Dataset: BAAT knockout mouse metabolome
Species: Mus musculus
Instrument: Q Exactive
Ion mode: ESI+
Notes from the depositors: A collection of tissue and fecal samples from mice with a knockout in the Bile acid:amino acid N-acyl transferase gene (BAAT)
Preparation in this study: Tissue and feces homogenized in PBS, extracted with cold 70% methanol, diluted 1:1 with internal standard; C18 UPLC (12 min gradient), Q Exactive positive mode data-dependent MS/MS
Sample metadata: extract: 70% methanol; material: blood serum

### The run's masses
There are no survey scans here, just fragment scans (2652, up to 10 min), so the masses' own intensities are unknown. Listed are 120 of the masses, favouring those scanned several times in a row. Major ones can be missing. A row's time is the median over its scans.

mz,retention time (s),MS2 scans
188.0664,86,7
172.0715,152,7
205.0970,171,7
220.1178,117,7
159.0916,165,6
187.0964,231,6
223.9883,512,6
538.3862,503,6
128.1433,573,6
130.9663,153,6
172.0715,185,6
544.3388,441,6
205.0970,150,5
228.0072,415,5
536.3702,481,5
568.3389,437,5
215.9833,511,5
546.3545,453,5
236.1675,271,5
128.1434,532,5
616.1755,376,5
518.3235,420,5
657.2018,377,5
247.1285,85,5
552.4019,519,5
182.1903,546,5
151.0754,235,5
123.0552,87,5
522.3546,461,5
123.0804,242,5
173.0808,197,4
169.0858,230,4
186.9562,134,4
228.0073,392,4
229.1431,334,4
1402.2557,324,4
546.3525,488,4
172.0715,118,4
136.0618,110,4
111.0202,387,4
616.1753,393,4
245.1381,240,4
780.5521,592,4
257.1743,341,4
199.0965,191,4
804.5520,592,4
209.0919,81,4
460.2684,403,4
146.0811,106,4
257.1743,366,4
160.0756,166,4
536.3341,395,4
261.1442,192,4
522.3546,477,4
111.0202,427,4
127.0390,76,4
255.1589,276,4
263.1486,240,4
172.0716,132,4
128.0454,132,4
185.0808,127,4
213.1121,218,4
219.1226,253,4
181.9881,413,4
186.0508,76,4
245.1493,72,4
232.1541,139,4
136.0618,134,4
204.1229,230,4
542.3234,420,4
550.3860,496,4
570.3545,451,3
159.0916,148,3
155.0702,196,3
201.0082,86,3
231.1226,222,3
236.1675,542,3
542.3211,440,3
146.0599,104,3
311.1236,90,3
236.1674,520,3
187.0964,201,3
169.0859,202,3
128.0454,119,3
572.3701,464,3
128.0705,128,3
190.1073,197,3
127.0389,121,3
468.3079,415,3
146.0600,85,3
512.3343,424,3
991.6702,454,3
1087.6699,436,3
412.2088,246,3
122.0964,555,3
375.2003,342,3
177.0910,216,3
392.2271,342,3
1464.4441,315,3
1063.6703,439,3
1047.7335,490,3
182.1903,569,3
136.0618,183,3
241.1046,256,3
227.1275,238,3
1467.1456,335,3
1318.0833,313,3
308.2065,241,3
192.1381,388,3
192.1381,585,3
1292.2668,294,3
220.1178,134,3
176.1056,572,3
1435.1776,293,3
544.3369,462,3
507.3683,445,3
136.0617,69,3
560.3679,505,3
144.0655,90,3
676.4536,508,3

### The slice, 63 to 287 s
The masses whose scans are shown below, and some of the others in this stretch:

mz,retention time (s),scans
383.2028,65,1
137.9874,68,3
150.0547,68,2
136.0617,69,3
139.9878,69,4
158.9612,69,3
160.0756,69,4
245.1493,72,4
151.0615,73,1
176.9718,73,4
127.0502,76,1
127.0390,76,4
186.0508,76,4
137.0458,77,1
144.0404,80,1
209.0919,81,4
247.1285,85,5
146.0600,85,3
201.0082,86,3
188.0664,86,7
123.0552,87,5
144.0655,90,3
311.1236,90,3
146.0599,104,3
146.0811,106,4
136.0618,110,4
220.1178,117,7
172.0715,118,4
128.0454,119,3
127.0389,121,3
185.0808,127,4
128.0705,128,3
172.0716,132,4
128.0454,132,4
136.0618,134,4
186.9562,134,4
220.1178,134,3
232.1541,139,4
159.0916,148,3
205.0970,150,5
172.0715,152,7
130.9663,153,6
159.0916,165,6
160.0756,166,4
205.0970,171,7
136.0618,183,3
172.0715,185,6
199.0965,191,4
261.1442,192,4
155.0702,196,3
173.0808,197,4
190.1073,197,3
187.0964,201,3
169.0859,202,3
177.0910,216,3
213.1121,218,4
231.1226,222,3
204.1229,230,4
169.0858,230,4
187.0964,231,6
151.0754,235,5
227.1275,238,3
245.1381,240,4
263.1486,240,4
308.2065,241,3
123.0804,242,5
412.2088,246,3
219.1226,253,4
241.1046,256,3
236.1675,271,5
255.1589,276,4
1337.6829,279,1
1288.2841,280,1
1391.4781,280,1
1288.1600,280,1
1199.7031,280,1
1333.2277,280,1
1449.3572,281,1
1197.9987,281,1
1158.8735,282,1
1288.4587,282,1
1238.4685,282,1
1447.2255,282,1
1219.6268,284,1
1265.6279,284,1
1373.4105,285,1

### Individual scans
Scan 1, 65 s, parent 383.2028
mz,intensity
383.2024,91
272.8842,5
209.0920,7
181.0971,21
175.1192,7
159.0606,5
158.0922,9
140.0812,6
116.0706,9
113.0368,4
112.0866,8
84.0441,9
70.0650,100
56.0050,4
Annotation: [M+H]+ of C16H26N6O5; a weak lead is PyroGlu-Pro-Arg, NC(N)=NCCCC(NC(=O)C1CCCN1C(=O)C1CCC(=O)N1)C(=O)O or something close to it. Estimated probability 0.57.
Assigned peaks:
70.0650 C4H8N+
84.0441 C4H6NO+
112.0866 C5H10N3+
116.0706 C5H10NO2+
140.0812 C6H10N3O+
158.0922 C6H12N3O2+
175.1192 C6H15N4O2+
181.0971 C9H13N2O2+
209.0920 C10H13N2O3+
383.2024 precursor

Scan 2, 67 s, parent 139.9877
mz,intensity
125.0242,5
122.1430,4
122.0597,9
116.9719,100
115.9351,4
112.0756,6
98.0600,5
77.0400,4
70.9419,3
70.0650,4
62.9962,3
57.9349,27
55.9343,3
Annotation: Likely inorganic or metal-containing ion. This scan alone may not settle the call. Estimated probability 0.78.

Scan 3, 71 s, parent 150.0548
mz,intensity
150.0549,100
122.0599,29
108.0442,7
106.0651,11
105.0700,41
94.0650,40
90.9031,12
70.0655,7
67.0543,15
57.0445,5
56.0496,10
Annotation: Composition C8H8NO2+; not identified further. Estimated probability 1.00.
Ranked candidates for C8H9NO3 [M+H-H2O]+:
Pyridoxal, Cc1ncc(CO)c(C=O)c1O (46%)
something else (54%)
Assigned peaks:
67.0543 C5H7+ (loss of C3HNO2)
94.0650 C6H8N+ (loss of C2O2)
106.0651 C7H8N+ (loss of CO2)
108.0442 C6H6NO+ (loss of C2H2O)
122.0599 C7H8NO+ (loss of CO)
150.0549 precursor

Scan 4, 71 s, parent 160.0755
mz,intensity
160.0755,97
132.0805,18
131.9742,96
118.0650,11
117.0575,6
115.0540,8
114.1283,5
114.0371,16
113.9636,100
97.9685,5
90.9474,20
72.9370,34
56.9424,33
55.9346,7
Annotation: Composition C10H10NO+; not identified further. This scan alone may not settle the call. Some main peaks are unassigned, so the spectrum may be mixed.

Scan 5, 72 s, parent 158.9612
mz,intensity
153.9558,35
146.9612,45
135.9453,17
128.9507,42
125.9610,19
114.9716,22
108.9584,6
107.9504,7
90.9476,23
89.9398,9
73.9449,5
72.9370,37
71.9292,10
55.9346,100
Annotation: Likely inorganic or metal-containing ion. Estimated probability 0.80.

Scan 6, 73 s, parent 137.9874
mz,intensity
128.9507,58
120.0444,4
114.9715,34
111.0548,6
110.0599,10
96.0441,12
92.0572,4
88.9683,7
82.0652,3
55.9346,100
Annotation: Likely inorganic or metal-containing ion. Estimated probability 0.80.

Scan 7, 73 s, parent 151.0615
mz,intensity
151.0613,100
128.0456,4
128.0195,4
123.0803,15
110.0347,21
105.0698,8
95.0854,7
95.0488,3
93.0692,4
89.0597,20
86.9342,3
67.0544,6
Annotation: Best ion formula, uncertain: C6H7N4O+.

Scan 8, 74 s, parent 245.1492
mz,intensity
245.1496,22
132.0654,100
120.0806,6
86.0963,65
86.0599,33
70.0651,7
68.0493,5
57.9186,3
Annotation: [M+H]+ of C11H20N2O4; a weak lead is CC(C)CC(N)C(=O)N1CC(O)CC1C(=O)O or something close to it. Estimated probability 0.70.
Assigned peaks:
68.0493 C4H6N+
70.0651 C4H8N+
86.0599 C4H8NO+
86.0963 C5H12N+
120.0806 C8H10N+
132.0654 C5H10NO3+
245.1496 precursor

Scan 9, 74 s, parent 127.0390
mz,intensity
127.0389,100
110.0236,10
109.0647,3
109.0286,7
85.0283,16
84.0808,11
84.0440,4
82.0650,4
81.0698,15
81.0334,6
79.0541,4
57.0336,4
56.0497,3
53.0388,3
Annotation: Mass differences fit H2O to 109.0286, C2H2O to 85.0283, CH2O2 to 81.0334, C2H2O3 to 53.0388. By mass alone: 109.0286 C6H5O2+, 85.0283 C4H5O2+, 81.0334 C5H5O+, 79.0541 C6H7+, 57.0336 C3H5O+, 53.0388 C4H5+. No confident formula. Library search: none.

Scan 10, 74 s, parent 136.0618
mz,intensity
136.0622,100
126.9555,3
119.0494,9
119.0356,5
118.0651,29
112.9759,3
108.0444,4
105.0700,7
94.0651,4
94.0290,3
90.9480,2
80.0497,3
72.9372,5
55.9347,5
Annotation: Best ion formula, uncertain: C5H6N5+.

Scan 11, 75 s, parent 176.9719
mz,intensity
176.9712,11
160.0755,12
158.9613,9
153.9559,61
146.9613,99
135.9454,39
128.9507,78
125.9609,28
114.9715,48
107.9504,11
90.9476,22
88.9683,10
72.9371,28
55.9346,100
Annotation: Likely inorganic or metal-containing ion. Estimated probability 0.80.

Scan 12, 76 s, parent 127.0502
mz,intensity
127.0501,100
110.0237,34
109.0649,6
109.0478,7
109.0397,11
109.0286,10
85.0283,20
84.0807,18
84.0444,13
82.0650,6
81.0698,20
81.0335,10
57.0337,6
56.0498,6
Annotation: [M+H]+ of C5H6N2O2; best candidate, uncertain: Thymine, Cc1cnc(O)nc1O. Estimated probability 0.69.
Ranked candidates for C5H6N2O2 [M+H]+:
Thymine, Cc1cnc(O)nc1O (69%)
something else (31%)
Assigned peaks:
56.0498 C3H6N+ (loss of C2HNO2)
57.0337 C3H5O+ (loss of C2H2N2O)
84.0444 C4H6NO+ (loss of HNCO)
85.0283 C4H5O2+ (loss of CH2N2)
109.0397 C5H5N2O+ (loss of H2O)
110.0237 C5H4NO2+ (loss of NH3)
127.0501 precursor

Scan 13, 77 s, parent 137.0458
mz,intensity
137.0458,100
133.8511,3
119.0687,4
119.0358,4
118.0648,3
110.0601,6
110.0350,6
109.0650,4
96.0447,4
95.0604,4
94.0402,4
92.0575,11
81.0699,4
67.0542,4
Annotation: Best ion formula, uncertain: C5H5N4O+.

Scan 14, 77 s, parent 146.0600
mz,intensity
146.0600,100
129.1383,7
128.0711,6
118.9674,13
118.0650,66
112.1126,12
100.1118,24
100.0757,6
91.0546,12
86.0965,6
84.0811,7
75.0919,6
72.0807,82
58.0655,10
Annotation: Best ion formula, uncertain: C9H8NO+. Possibly formed in the source.

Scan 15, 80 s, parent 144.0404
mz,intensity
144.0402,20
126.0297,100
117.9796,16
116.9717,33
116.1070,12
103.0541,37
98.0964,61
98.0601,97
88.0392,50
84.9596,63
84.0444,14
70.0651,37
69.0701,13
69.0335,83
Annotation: Composition C4H6N3O3+; not identified further. Possibly formed in the source. Some main peaks are unassigned, so the spectrum may be mixed.

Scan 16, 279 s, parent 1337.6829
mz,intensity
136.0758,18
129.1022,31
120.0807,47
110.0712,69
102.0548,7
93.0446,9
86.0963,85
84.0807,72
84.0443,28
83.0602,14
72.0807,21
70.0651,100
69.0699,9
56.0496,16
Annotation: By mass alone: 136.0758 C8H10NO+, 129.1022 C6H13N2O+, 120.0807 C8H10N+, 110.0712 C5H8N3+, 102.0548 C4H8NO2+, 93.0446 C5H5N2+, 86.0963 C5H12N+, 84.0807 C5H10N+, 84.0443 C4H6NO+, 83.0602 C4H7N2+, 72.0807 C4H10N+, 70.0651 C4H8N+, 69.0699 C5H9+, 56.0496 C3H6N+. Commonly read as 136.0758 (tyrosine immonium), 120.0807 (phenylalanine immonium), 110.0712 (histidine immonium), though other structures fit. No confident formula. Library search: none.

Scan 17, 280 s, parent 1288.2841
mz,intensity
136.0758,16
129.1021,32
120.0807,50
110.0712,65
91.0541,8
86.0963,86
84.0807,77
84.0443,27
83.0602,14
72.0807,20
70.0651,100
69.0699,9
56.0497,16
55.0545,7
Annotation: By mass alone: 136.0758 C8H10NO+, 129.1021 C6H13N2O+, 120.0807 C8H10N+, 110.0712 C5H8N3+, 91.0541 C7H7+, 86.0963 C5H12N+, 84.0807 C5H10N+, 84.0443 C4H6NO+, 83.0602 C4H7N2+, 72.0807 C4H10N+, 70.0651 C4H8N+, 69.0699 C5H9+, 56.0497 C3H6N+, 55.0545 C4H7+. Commonly read as 136.0758 (tyrosine immonium), 120.0807 (phenylalanine immonium), 110.0712 (histidine immonium), though other structures fit. No confident formula. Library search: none.

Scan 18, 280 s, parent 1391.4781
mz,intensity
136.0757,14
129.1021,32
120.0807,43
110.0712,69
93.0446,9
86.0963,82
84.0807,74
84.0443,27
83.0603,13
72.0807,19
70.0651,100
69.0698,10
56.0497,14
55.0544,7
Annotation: By mass alone: 136.0757 C8H10NO+, 129.1021 C6H13N2O+, 120.0807 C8H10N+, 110.0712 C5H8N3+, 93.0446 C5H5N2+, 86.0963 C5H12N+, 84.0807 C5H10N+, 84.0443 C4H6NO+, 83.0603 C4H7N2+, 72.0807 C4H10N+, 70.0651 C4H8N+, 69.0698 C5H9+, 56.0497 C3H6N+, 55.0544 C4H7+. Commonly read as 120.0807 (phenylalanine immonium), 110.0712 (histidine immonium), 86.0963 (leucine or isoleucine immonium), though other structures fit. No confident formula. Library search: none.

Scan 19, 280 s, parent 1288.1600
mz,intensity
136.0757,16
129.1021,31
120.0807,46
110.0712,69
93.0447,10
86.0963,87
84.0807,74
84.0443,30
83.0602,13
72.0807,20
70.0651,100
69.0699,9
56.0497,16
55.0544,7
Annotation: By mass alone: 136.0757 C8H10NO+, 129.1021 C6H13N2O+, 120.0807 C8H10N+, 110.0712 C5H8N3+, 93.0447 C5H5N2+, 86.0963 C5H12N+, 84.0807 C5H10N+, 84.0443 C4H6NO+, 83.0602 C4H7N2+, 72.0807 C4H10N+, 70.0651 C4H8N+, 69.0699 C5H9+, 56.0497 C3H6N+, 55.0544 C4H7+. Commonly read as 136.0757 (tyrosine immonium), 120.0807 (phenylalanine immonium), 110.0712 (histidine immonium), though other structures fit. No confident formula. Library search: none.

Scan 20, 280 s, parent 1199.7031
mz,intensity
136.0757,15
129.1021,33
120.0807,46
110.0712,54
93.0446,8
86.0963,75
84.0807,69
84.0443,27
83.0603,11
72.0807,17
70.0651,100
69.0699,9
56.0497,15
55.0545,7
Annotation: By mass alone: 136.0757 C8H10NO+, 129.1021 C6H13N2O+, 120.0807 C8H10N+, 110.0712 C5H8N3+, 93.0446 C5H5N2+, 86.0963 C5H12N+, 84.0807 C5H10N+, 84.0443 C4H6NO+, 83.0603 C4H7N2+, 72.0807 C4H10N+, 70.0651 C4H8N+, 69.0699 C5H9+, 56.0497 C3H6N+, 55.0545 C4H7+. Commonly read as 120.0807 (phenylalanine immonium), 110.0712 (histidine immonium), 86.0963 (leucine or isoleucine immonium), though other structures fit. No confident formula. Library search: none.

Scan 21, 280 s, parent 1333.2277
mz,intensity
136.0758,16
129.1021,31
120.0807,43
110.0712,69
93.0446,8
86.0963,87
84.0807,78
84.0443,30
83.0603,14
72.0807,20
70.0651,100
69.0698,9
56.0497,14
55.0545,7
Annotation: By mass alone: 136.0758 C8H10NO+, 129.1021 C6H13N2O+, 120.0807 C8H10N+, 110.0712 C5H8N3+, 93.0446 C5H5N2+, 86.0963 C5H12N+, 84.0807 C5H10N+, 84.0443 C4H6NO+, 83.0603 C4H7N2+, 72.0807 C4H10N+, 70.0651 C4H8N+, 69.0698 C5H9+, 56.0497 C3H6N+, 55.0545 C4H7+. Commonly read as 136.0758 (tyrosine immonium), 120.0807 (phenylalanine immonium), 110.0712 (histidine immonium), though other structures fit. No confident formula. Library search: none.

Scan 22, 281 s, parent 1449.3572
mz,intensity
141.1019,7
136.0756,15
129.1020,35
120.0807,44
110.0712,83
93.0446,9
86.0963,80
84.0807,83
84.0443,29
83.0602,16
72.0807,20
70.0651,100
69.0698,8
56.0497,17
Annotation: By mass alone: 141.1019 C7H13N2O+, 136.0756 C8H10NO+, 129.1020 C6H13N2O+, 120.0807 C8H10N+, 110.0712 C5H8N3+, 93.0446 C5H5N2+, 86.0963 C5H12N+, 84.0807 C5H10N+, 84.0443 C4H6NO+, 83.0602 C4H7N2+, 72.0807 C4H10N+, 70.0651 C4H8N+, 69.0698 C5H9+, 56.0497 C3H6N+. Commonly read as 120.0807 (phenylalanine immonium), 110.0712 (histidine immonium), 86.0963 (leucine or isoleucine immonium), though other structures fit. No confident formula. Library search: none.

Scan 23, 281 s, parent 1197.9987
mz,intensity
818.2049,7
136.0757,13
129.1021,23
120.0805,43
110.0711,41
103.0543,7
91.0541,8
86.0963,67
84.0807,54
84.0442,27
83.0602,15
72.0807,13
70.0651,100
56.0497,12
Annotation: By mass alone: 136.0757 C8H10NO+, 129.1021 C6H13N2O+, 120.0805 C8H10N+, 110.0711 C5H8N3+, 103.0543 C8H7+, 91.0541 C7H7+, 86.0963 C5H12N+, 84.0807 C5H10N+, 84.0442 C4H6NO+, 83.0602 C4H7N2+, 72.0807 C4H10N+, 70.0651 C4H8N+, 56.0497 C3H6N+. Commonly read as 120.0805 (phenylalanine immonium), 110.0711 (histidine immonium), 86.0963 (leucine or isoleucine immonium), though other structures fit. No confident formula. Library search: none.

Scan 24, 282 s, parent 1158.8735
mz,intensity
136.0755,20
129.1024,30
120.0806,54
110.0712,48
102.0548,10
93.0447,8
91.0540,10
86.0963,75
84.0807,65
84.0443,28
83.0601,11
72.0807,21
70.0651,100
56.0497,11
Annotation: By mass alone: 136.0755 C8H10NO+, 129.1024 C6H13N2O+, 120.0806 C8H10N+, 110.0712 C5H8N3+, 102.0548 C4H8NO2+, 93.0447 C5H5N2+, 91.0540 C7H7+, 86.0963 C5H12N+, 84.0807 C5H10N+, 84.0443 C4H6NO+, 83.0601 C4H7N2+, 72.0807 C4H10N+, 70.0651 C4H8N+, 56.0497 C3H6N+. Commonly read as 136.0755 (tyrosine immonium), 120.0806 (phenylalanine immonium), 110.0712 (histidine immonium), though other structures fit. No confident formula. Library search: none.

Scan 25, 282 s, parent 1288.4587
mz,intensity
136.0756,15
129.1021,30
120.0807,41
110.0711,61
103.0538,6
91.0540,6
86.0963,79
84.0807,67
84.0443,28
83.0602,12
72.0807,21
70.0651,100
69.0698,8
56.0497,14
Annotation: By mass alone: 136.0756 C8H10NO+, 129.1021 C6H13N2O+, 120.0807 C8H10N+, 110.0711 C5H8N3+, 103.0538 C8H7+, 91.0540 C7H7+, 86.0963 C5H12N+, 84.0807 C5H10N+, 84.0443 C4H6NO+, 83.0602 C4H7N2+, 72.0807 C4H10N+, 70.0651 C4H8N+, 69.0698 C5H9+, 56.0497 C3H6N+. Commonly read as 120.0807 (phenylalanine immonium), 110.0711 (histidine immonium), 86.0963 (leucine or isoleucine immonium), though other structures fit. No confident formula. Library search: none.

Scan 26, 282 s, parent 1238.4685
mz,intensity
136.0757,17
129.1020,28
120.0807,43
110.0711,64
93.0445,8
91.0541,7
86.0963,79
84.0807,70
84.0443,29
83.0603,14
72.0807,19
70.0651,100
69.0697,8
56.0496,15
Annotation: Best ion formula, uncertain: C53H72N15O16S2+. Estimated probability 0.80.
Ranked candidates for C53H71N15O16S2 [M+H]+:
CC(C)C1NC(=O)C(CCC(N)=O)NC(=O)C(Cc2cnc[nH]2)NC(=O)C(Cc2ccc3ccccc3c2)NC(=O)C(CCC(=O)O)NC(=O)C(CC(N)=O)NC(=O)C(N)CSSCC(C(=O)NC(CC(N)=O)C(=O)O)NC(=O)C2CCCN2C1=O (5%)
CC(C)C1NC(=O)C(CCC(N)=O)NC(=O)C(Cc2cnc[nH]2)NC(=O)C(Cc2cccc3ccccc23)NC(=O)C(CCC(=O)O)NC(=O)C(CC(N)=O)NC(=O)C(N)CSSCC(C(=O)NC(CC(N)=O)C(=O)O)NC(=O)C2CCCN2C1=O (5%)
something else (90%)
Assigned peaks:
56.0496 C3H6N+
69.0697 C5H9+
70.0651 C4H8N+
72.0807 C4H10N+
83.0603 C4H7N2+
84.0443 C4H6NO+
84.0807 C5H10N+
86.0963 C5H12N+
91.0541 C7H7+
93.0445 C5H5N2+
110.0711 C5H8N3+
120.0807 C8H10N+
129.1020 C6H13N2O+
136.0757 C8H10NO+

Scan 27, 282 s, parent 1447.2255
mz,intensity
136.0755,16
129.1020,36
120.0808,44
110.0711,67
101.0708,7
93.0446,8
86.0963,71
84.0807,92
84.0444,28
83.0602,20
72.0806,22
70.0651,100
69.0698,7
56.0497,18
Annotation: By mass alone: 136.0755 C8H10NO+, 129.1020 C6H13N2O+, 120.0808 C8H10N+, 110.0711 C5H8N3+, 101.0708 C4H9N2O+, 93.0446 C5H5N2+, 86.0963 C5H12N+, 84.0807 C5H10N+, 84.0444 C4H6NO+, 83.0602 C4H7N2+, 72.0806 C4H10N+, 70.0651 C4H8N+, 69.0698 C5H9+, 56.0497 C3H6N+. Commonly read as 136.0755 (tyrosine immonium), 120.0808 (phenylalanine immonium), 110.0711 (histidine immonium), though other structures fit. No confident formula. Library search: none.

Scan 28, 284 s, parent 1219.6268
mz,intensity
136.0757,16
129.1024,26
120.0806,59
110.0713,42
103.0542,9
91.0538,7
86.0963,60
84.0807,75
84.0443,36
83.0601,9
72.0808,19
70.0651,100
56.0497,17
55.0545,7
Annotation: By mass alone: 136.0757 C8H10NO+, 129.1024 C6H13N2O+, 120.0806 C8H10N+, 110.0713 C5H8N3+, 103.0542 C8H7+, 91.0538 C7H7+, 86.0963 C5H12N+, 84.0807 C5H10N+, 84.0443 C4H6NO+, 83.0601 C4H7N2+, 72.0808 C4H10N+, 70.0651 C4H8N+, 56.0497 C3H6N+, 55.0545 C4H7+. Commonly read as 136.0757 (tyrosine immonium), 120.0806 (phenylalanine immonium), 110.0713 (histidine immonium), though other structures fit. No confident formula. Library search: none.

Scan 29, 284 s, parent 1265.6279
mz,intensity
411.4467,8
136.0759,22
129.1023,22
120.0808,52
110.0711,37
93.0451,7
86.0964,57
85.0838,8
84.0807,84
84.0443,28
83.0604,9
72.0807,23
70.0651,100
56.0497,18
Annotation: By mass alone: 136.0759 C8H10NO+, 129.1023 C6H13N2O+, 120.0808 C8H10N+, 110.0711 C5H8N3+, 93.0451 C5H5N2+, 86.0964 C5H12N+, 84.0807 C5H10N+, 84.0443 C4H6NO+, 83.0604 C4H7N2+, 72.0807 C4H10N+, 70.0651 C4H8N+, 56.0497 C3H6N+. Commonly read as 136.0759 (tyrosine immonium), 120.0808 (phenylalanine immonium), 110.0711 (histidine immonium), though other structures fit. No confident formula. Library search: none.

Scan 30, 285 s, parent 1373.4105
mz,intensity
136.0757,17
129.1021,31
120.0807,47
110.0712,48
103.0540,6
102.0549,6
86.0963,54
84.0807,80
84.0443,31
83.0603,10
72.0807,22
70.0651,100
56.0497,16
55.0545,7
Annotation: By mass alone: 136.0757 C8H10NO+, 129.1021 C6H13N2O+, 120.0807 C8H10N+, 110.0712 C5H8N3+, 103.0540 C8H7+, 102.0549 C4H8NO2+, 86.0963 C5H12N+, 84.0807 C5H10N+, 84.0443 C4H6NO+, 83.0603 C4H7N2+, 72.0807 C4H10N+, 70.0651 C4H8N+, 56.0497 C3H6N+, 55.0545 C4H7+. Commonly read as 136.0757 (tyrosine immonium), 120.0807 (phenylalanine immonium), 110.0712 (histidine immonium), though other structures fit. No confident formula. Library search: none.

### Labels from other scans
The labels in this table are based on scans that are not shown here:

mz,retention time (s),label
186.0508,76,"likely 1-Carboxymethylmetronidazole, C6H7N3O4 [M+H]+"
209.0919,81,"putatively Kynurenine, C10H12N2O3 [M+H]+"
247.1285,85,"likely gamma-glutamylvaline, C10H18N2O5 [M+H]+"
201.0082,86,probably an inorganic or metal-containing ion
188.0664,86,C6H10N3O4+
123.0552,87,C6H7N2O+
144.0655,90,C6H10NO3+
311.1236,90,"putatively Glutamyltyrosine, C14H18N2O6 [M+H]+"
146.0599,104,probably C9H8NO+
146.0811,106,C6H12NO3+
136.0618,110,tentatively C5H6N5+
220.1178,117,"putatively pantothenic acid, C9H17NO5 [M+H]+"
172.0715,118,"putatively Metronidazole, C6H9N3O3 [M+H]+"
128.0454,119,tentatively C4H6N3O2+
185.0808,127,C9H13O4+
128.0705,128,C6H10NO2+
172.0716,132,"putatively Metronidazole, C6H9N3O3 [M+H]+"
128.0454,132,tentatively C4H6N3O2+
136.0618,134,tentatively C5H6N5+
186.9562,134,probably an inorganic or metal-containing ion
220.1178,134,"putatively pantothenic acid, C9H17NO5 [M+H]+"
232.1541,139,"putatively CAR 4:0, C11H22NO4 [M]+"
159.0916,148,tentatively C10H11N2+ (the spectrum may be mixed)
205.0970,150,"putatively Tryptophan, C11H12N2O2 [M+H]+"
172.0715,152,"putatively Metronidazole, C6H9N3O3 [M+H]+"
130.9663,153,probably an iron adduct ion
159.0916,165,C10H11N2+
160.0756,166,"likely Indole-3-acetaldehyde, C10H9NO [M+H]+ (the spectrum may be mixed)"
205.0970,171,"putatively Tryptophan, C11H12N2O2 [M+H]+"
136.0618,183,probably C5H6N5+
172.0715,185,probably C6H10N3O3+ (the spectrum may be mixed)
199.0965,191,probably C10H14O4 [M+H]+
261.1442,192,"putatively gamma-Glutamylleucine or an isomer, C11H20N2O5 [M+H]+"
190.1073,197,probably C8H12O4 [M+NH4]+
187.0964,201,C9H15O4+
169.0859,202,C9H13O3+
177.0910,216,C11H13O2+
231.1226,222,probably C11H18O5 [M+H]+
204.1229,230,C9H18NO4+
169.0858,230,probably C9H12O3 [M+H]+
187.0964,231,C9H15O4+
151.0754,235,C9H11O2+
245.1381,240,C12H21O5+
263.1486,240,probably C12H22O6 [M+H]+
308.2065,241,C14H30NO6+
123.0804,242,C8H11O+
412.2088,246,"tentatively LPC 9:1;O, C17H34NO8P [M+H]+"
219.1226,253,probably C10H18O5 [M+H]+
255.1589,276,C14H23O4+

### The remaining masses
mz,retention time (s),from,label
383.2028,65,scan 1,"tentatively PyroGlu-Pro-Arg or an isomer, C16H26N6O5 [M+H]+"
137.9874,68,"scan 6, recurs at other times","probably an inorganic or metal-containing ion (perhaps background, or a peak's tail)"
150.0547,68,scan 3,C8H8NO2+
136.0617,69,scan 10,tentatively C5H6N5+
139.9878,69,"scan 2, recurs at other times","probably an inorganic or metal-containing ion (perhaps background, or a peak's tail)"
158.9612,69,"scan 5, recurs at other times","probably an inorganic or metal-containing ion (perhaps background, or a peak's tail)"
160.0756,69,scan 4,probably C10H10NO+ (the spectrum may be mixed)
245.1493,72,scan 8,"tentatively CC(C)CC(N)C(=O)N1CC(O)CC1C(=O)O or an isomer, C11H20N2O4 [M+H]+"
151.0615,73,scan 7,tentatively C6H7N4O+
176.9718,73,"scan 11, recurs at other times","probably an inorganic or metal-containing ion (perhaps background, or a peak's tail)"
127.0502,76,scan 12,"tentatively Thymine, C5H6N2O2 [M+H]+"
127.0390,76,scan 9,no label
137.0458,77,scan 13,tentatively C5H5N4O+
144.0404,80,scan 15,probably C4H6N3O3+ (the spectrum may be mixed)
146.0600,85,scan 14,tentatively C9H8NO+
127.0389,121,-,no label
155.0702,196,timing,probably [M+H-H2O]+ of the molecule that gives 190.1073 (C8H12O4)
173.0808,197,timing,probably [M+H]+ of the molecule that gives 190.1073 (C8H12O4)
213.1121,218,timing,probably [M+H-H2O]+ of the molecule that gives 231.1226 (C11H18O5)
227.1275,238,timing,probably [M+H-2H2O]+ of the molecule that gives 263.1486 (C12H22O6)
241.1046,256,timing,probably [M+Na]+ of the molecule that gives 219.1226 (C10H18O5)
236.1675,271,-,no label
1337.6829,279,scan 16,no label
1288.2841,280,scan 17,no label
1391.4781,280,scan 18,no label
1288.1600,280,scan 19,no label
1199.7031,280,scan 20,no label
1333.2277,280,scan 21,no label
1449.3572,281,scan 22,no label
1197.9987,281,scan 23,no label
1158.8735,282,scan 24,no label
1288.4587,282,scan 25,no label
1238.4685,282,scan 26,tentatively C53H72N15O16S2+
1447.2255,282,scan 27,no label
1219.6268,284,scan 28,no label
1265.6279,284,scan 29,no label
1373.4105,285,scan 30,no label

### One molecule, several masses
- At 197 s, 3 masses probably come from one molecule, C8H12O4: 190.1073 [M+NH4]+, 173.0808 [M+H]+ and 155.0702 [M+H-H2O]+.
- At 222 s, 2 masses probably come from one molecule, C11H18O5: 231.1226 [M+H]+ and 213.1121 [M+H-H2O]+.
- At 240 s, 2 masses probably come from one molecule, C12H22O6: 263.1486 [M+H]+ and 227.1275 [M+H-2H2O]+.
- At 253 s, 2 masses probably come from one molecule, C10H18O5: 219.1226 [M+H]+ and 241.1046 [M+Na]+.